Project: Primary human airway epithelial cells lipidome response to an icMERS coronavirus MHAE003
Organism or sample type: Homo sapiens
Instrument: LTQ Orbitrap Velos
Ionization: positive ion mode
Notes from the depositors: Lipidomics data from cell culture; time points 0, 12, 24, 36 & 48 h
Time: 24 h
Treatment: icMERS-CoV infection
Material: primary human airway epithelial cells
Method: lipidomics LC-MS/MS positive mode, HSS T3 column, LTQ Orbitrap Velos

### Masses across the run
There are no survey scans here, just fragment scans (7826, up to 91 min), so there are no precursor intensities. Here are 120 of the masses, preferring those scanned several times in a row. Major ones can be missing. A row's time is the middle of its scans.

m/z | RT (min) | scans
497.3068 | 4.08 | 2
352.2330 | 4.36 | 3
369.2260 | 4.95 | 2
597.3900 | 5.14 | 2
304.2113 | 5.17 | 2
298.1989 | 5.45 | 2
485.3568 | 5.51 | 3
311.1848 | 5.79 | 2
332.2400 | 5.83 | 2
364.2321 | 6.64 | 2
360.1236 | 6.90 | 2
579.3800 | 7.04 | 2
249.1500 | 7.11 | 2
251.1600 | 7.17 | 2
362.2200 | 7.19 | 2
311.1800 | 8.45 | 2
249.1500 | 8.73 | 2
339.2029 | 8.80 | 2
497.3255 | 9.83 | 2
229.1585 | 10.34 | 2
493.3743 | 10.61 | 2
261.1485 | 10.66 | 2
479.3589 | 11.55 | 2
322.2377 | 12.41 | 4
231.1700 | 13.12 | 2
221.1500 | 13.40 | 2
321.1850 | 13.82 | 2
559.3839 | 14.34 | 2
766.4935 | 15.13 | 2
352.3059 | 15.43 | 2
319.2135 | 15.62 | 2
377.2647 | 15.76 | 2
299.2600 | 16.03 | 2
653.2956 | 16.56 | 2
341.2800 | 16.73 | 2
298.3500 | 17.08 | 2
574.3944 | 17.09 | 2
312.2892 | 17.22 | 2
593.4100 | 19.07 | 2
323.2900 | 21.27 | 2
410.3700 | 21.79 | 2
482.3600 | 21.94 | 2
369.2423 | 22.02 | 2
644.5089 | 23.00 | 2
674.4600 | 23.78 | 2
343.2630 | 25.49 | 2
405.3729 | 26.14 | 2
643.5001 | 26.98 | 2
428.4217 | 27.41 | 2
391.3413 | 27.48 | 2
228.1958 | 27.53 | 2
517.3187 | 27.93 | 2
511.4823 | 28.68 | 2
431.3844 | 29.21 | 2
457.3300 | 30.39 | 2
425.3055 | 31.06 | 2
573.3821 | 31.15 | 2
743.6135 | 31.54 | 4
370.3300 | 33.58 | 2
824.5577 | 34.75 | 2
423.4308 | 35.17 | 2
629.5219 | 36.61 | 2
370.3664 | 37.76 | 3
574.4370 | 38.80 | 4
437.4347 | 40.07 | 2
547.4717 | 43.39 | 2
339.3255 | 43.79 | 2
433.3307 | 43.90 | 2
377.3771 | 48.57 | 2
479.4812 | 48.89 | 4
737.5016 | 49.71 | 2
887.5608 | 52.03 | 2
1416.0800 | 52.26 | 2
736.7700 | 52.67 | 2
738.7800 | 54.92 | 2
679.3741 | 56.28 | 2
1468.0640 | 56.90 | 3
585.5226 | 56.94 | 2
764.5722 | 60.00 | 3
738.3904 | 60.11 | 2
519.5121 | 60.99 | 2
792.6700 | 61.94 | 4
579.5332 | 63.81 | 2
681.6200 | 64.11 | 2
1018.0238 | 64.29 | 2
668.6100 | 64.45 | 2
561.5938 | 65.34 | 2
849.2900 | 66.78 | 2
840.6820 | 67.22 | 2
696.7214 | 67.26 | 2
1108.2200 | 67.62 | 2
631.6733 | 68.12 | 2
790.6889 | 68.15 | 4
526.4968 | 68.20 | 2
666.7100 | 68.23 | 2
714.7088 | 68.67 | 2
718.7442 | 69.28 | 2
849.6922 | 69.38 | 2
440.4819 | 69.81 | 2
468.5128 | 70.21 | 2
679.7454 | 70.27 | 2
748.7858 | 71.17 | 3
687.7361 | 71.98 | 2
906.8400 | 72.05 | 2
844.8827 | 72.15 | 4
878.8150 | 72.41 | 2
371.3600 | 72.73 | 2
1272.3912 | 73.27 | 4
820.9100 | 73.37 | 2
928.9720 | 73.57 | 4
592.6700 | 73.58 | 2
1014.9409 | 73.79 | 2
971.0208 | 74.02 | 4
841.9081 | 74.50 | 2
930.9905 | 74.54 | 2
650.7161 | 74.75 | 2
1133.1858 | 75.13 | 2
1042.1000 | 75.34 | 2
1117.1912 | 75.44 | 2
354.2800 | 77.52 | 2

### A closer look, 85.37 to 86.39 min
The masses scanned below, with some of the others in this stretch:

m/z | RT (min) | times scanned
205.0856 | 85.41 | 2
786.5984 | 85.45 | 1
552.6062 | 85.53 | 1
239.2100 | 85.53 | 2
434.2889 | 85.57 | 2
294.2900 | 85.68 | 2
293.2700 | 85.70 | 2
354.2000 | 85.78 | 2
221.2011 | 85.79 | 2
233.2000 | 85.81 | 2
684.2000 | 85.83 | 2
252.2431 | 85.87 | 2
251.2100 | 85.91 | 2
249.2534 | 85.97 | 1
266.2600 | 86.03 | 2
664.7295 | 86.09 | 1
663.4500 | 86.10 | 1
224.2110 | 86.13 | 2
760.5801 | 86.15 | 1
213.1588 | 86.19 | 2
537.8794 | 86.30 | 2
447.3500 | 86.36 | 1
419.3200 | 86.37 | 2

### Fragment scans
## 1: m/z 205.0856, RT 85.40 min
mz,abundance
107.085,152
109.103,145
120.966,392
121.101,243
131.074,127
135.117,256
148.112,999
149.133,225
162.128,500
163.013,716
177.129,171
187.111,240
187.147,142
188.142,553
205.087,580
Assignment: Fragments with one fitting formula: 121.101 C9H13+, 107.085 C8H11+. No formula scored well. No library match.

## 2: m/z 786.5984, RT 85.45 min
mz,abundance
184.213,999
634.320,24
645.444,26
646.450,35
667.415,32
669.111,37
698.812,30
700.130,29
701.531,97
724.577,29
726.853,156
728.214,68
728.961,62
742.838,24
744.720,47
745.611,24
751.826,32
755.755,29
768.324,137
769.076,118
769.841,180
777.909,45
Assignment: Ion formula probably C44H85NO8P+. Much of the strong signal is not assigned to this ion.

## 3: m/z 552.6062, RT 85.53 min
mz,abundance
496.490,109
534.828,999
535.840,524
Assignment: Reads as inorganic or metal-containing ion. A better scan would help confirm this. (p = 0.72)

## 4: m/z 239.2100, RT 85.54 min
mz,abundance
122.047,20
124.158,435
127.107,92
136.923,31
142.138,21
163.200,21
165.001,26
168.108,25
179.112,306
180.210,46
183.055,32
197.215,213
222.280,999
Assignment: The ion is C14H27N2O+. A better scan would help confirm this. Much of the strong signal is not assigned to this ion.

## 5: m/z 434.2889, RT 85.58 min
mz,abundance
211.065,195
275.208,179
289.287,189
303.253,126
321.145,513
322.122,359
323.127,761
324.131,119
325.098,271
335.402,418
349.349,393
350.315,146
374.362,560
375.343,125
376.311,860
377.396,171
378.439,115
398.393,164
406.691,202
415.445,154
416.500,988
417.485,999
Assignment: Ion formula probably C25H40NO5+. Much of the strong signal is not assigned to this ion.

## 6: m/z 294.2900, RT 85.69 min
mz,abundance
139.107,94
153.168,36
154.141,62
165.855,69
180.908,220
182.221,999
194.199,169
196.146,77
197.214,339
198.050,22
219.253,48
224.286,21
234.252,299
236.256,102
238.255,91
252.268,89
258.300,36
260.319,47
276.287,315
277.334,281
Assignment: The ion is C18H36N3+. A better scan would help confirm this. Much of the strong signal is not assigned to this ion.

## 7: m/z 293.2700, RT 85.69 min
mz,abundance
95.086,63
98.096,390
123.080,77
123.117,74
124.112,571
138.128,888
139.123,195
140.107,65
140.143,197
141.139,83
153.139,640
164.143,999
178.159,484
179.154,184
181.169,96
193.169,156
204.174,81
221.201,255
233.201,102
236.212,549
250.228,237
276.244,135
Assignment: Likely formula C17H32N4 ([M+H]+, ion C17H33N4+). (p = 0.94).
Annotated peaks: 276.244 C17H30N3+ | 250.228 C15H28N3+ | 236.212 C14H26N3+ | 233.201 C15H25N2+ | 221.201 C14H25N2+ | 204.174 C14H22N+ | 193.169 C12H21N2+ | 181.169 C11H21N2+ | 179.154 C11H19N2+ | 178.159 C12H20N+ | 164.143 C11H18N+ | 153.139 C9H17N2+ | 141.139 C8H17N2+ | 140.143 C9H18N+ | 139.123 C8H15N2+ | 138.128 C9H16N+ | 124.112 C8H14N+ | 123.117 C9H15+ | 98.096 C6H12N+ | 95.086 C7H11+

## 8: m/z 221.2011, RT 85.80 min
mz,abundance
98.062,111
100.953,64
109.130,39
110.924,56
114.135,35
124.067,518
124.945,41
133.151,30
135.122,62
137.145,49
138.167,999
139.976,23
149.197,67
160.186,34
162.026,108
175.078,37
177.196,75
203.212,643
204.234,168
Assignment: Ion formula probably C14H25N2+. This ion alone may not settle the call. Much of the strong signal is not assigned to this ion.

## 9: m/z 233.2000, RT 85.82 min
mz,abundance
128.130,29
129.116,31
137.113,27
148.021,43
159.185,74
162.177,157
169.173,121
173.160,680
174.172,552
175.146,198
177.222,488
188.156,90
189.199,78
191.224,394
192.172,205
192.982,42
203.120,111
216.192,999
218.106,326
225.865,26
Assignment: Fragments with one fitting formula: 159.185 C9H23N2+. No formula scored well. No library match.

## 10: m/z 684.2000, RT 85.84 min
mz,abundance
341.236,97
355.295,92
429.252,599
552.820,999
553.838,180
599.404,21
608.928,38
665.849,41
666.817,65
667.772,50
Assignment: Reads as siloxane background ion. A better scan would help confirm this. (p = 0.93)

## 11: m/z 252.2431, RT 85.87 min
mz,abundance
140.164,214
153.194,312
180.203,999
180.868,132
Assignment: The ion is C15H30N3+. A better scan would help confirm this. Much of the strong signal is not assigned to this ion.

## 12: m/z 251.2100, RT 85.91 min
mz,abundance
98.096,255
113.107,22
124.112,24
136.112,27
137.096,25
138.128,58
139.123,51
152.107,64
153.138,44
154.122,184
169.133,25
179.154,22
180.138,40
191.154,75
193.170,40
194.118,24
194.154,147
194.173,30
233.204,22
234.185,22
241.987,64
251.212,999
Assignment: Tentative formulas, best first: C15H27N2O+, score 0.69. If right, neutral C15H26N2O, [M+H]+. Assuming C15H27N2O+: assigned ions: 234.185 C15H24NO+, 194.154 C12H20NO+, 193.170 C12H21N2+, 191.154 C12H19N2+, 180.138 C11H18NO+, 179.154 C11H19N2+, 169.133 C9H17N2O+, 154.122 C9H16NO+, 153.138 C9H17N2+, 152.107 C9H14NO+, 139.123 C8H15N2+, 138.128 C9H16N+, 137.096 C9H13O+, 136.112 C9H14N+, 124.112 C8H14N+, 113.107 C6H13N2+, 98.096 C6H12N+. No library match.

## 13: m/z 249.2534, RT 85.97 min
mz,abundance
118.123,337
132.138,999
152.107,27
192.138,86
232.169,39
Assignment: Fragments with one fitting formula: 132.138 C7H18NO+, 118.123 C6H16NO+. No formula scored well. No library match.

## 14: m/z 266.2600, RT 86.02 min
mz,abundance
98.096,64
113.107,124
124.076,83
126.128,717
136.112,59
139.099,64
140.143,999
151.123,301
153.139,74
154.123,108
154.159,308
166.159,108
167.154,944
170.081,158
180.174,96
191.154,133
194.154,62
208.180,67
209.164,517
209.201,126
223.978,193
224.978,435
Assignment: Fragments with one fitting formula: 167.154 C10H19N2+, 166.159 C11H20N+, 154.159 C10H20N+, 153.139 C9H17N2+, 151.123 C9H15N2+, 140.143 C9H18N+, 136.112 C9H14N+, 126.128 C8H16N+, 113.107 C6H13N2+, 98.096 C6H12N+. No formula scored well. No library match.

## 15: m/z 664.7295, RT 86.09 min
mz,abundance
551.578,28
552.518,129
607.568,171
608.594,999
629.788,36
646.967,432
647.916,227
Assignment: Reads as inorganic or metal-containing ion. A better scan would help confirm this. (p = 0.78)

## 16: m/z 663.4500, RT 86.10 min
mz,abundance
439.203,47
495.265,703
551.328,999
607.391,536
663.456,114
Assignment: Likely Tris(2,4-di-tert-butylphenyl)phosphate, CC(C)(C)c1ccc(OP(=O)(Oc2ccc(C(C)(C)C)cc2C(C)(C)C)Oc2ccc(C(C)(C)C)cc2C(C)(C)C)c(C(C)(C)C)c1 (C42H63O4P, [M+H]+). (p = 0.80).
Possible structures for C42H63O4P [M+H]+ (probability): Tris(2,4-di-tert-butylphenyl)phosphate, CC(C)(C)c1ccc(OP(=O)(Oc2ccc(C(C)(C)C)cc2C(C)(C)C)Oc2ccc(C(C)(C)C)cc2C(C)(C)C)c(C(C)(C)C)c1, p=0.80 | tris(3,5-ditert-butylphenyl) phosphate, CC(C)(C)c1cc(OP(=O)(Oc2cc(C(C)(C)C)cc(C(C)(C)C)c2)Oc2cc(C(C)(C)C)cc(C(C)(C)C)c2)cc(C(C)(C)C)c1, p=0.04 | none of these, p=0.16
Annotated peaks: 663.456 C42H64O4P+ (precursor) | 607.391 C38H56O4P+ | 551.328 C34H48O4P+ | 495.265 C30H40O4P+ | 439.203 C26H32O4P+

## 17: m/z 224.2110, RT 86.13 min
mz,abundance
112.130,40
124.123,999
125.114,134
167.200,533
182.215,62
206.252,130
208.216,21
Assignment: The ion is C13H26N3+. A better scan would help confirm this.

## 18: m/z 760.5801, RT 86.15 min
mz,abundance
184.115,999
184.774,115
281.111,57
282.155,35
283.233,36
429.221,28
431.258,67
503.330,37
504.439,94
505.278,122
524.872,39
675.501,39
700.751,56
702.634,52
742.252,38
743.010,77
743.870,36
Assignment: Ion formula probably C42H83NO8P+. A better scan would help confirm this. Much of the strong signal is not assigned to this ion.

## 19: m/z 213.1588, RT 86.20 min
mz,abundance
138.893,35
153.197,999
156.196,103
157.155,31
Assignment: Ion formula probably C11H21N2O2+. Much of the strong signal is not assigned to this ion.

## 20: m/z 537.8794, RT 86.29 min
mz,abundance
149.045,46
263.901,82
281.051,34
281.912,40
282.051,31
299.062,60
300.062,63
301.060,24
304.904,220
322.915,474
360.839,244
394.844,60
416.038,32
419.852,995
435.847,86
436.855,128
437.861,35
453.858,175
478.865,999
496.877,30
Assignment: Reads as inorganic or metal-containing ion. (p = 0.80)

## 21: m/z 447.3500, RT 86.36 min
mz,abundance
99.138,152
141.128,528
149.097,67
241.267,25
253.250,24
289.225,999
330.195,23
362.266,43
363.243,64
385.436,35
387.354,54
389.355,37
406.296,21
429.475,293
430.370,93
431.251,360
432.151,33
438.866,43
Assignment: Fragments with one fitting formula: 149.097 C10H13O+, 141.128 C9H17O+. No formula scored well. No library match.

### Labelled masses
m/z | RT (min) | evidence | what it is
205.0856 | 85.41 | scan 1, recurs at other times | unknown (perhaps background, or a peak's tail)
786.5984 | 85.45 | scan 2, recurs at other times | tentatively C44H85NO8P+ (the spectrum may be mixed) (perhaps background, or a peak's tail)
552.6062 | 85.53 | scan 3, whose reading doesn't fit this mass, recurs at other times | unknown (perhaps background, or a peak's tail)
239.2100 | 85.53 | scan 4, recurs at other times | probably C14H27N2O+ (the spectrum may be mixed) (perhaps background, or a peak's tail)
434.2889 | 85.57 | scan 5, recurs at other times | tentatively C25H40NO5+ (the spectrum may be mixed) (perhaps background, or a peak's tail)
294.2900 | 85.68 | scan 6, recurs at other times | probably C18H36N3+ (the spectrum may be mixed) (perhaps background, or a peak's tail)
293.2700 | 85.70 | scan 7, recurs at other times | probably C17H32N4 [M+H]+ (perhaps background, or a peak's tail)
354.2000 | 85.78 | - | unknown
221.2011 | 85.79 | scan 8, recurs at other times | tentatively C14H25N2+ (the spectrum may be mixed) (perhaps background, or a peak's tail)
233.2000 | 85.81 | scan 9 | unknown
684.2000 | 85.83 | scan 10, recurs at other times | probably a siloxane background ion (perhaps background, or a peak's tail)
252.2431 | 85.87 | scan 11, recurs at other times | probably C15H30N3+ (the spectrum may be mixed) (perhaps background, or a peak's tail)
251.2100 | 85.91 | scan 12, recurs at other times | unknown (perhaps background, or a peak's tail)
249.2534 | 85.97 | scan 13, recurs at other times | unknown (perhaps background, or a peak's tail)
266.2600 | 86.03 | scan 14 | unknown
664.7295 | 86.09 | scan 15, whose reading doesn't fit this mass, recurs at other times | unknown (perhaps background, or a peak's tail)
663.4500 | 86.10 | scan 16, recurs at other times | likely Tris(2,4-di-tert-butylphenyl)phosphate, C42H63O4P [M+H]+, usually a lab contaminant (perhaps background, or a peak's tail)
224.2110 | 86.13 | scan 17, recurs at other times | probably C13H26N3+ (perhaps background, or a peak's tail)
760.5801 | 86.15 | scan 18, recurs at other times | tentatively C42H83NO8P+ (the spectrum may be mixed) (perhaps background, or a peak's tail)
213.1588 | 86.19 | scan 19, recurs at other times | tentatively C11H21N2O2+ (the spectrum may be mixed) (perhaps background, or a peak's tail)
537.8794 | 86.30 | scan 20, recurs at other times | probably an inorganic or metal-containing ion (perhaps background, or a peak's tail)
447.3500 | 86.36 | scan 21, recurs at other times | unknown (perhaps background, or a peak's tail)
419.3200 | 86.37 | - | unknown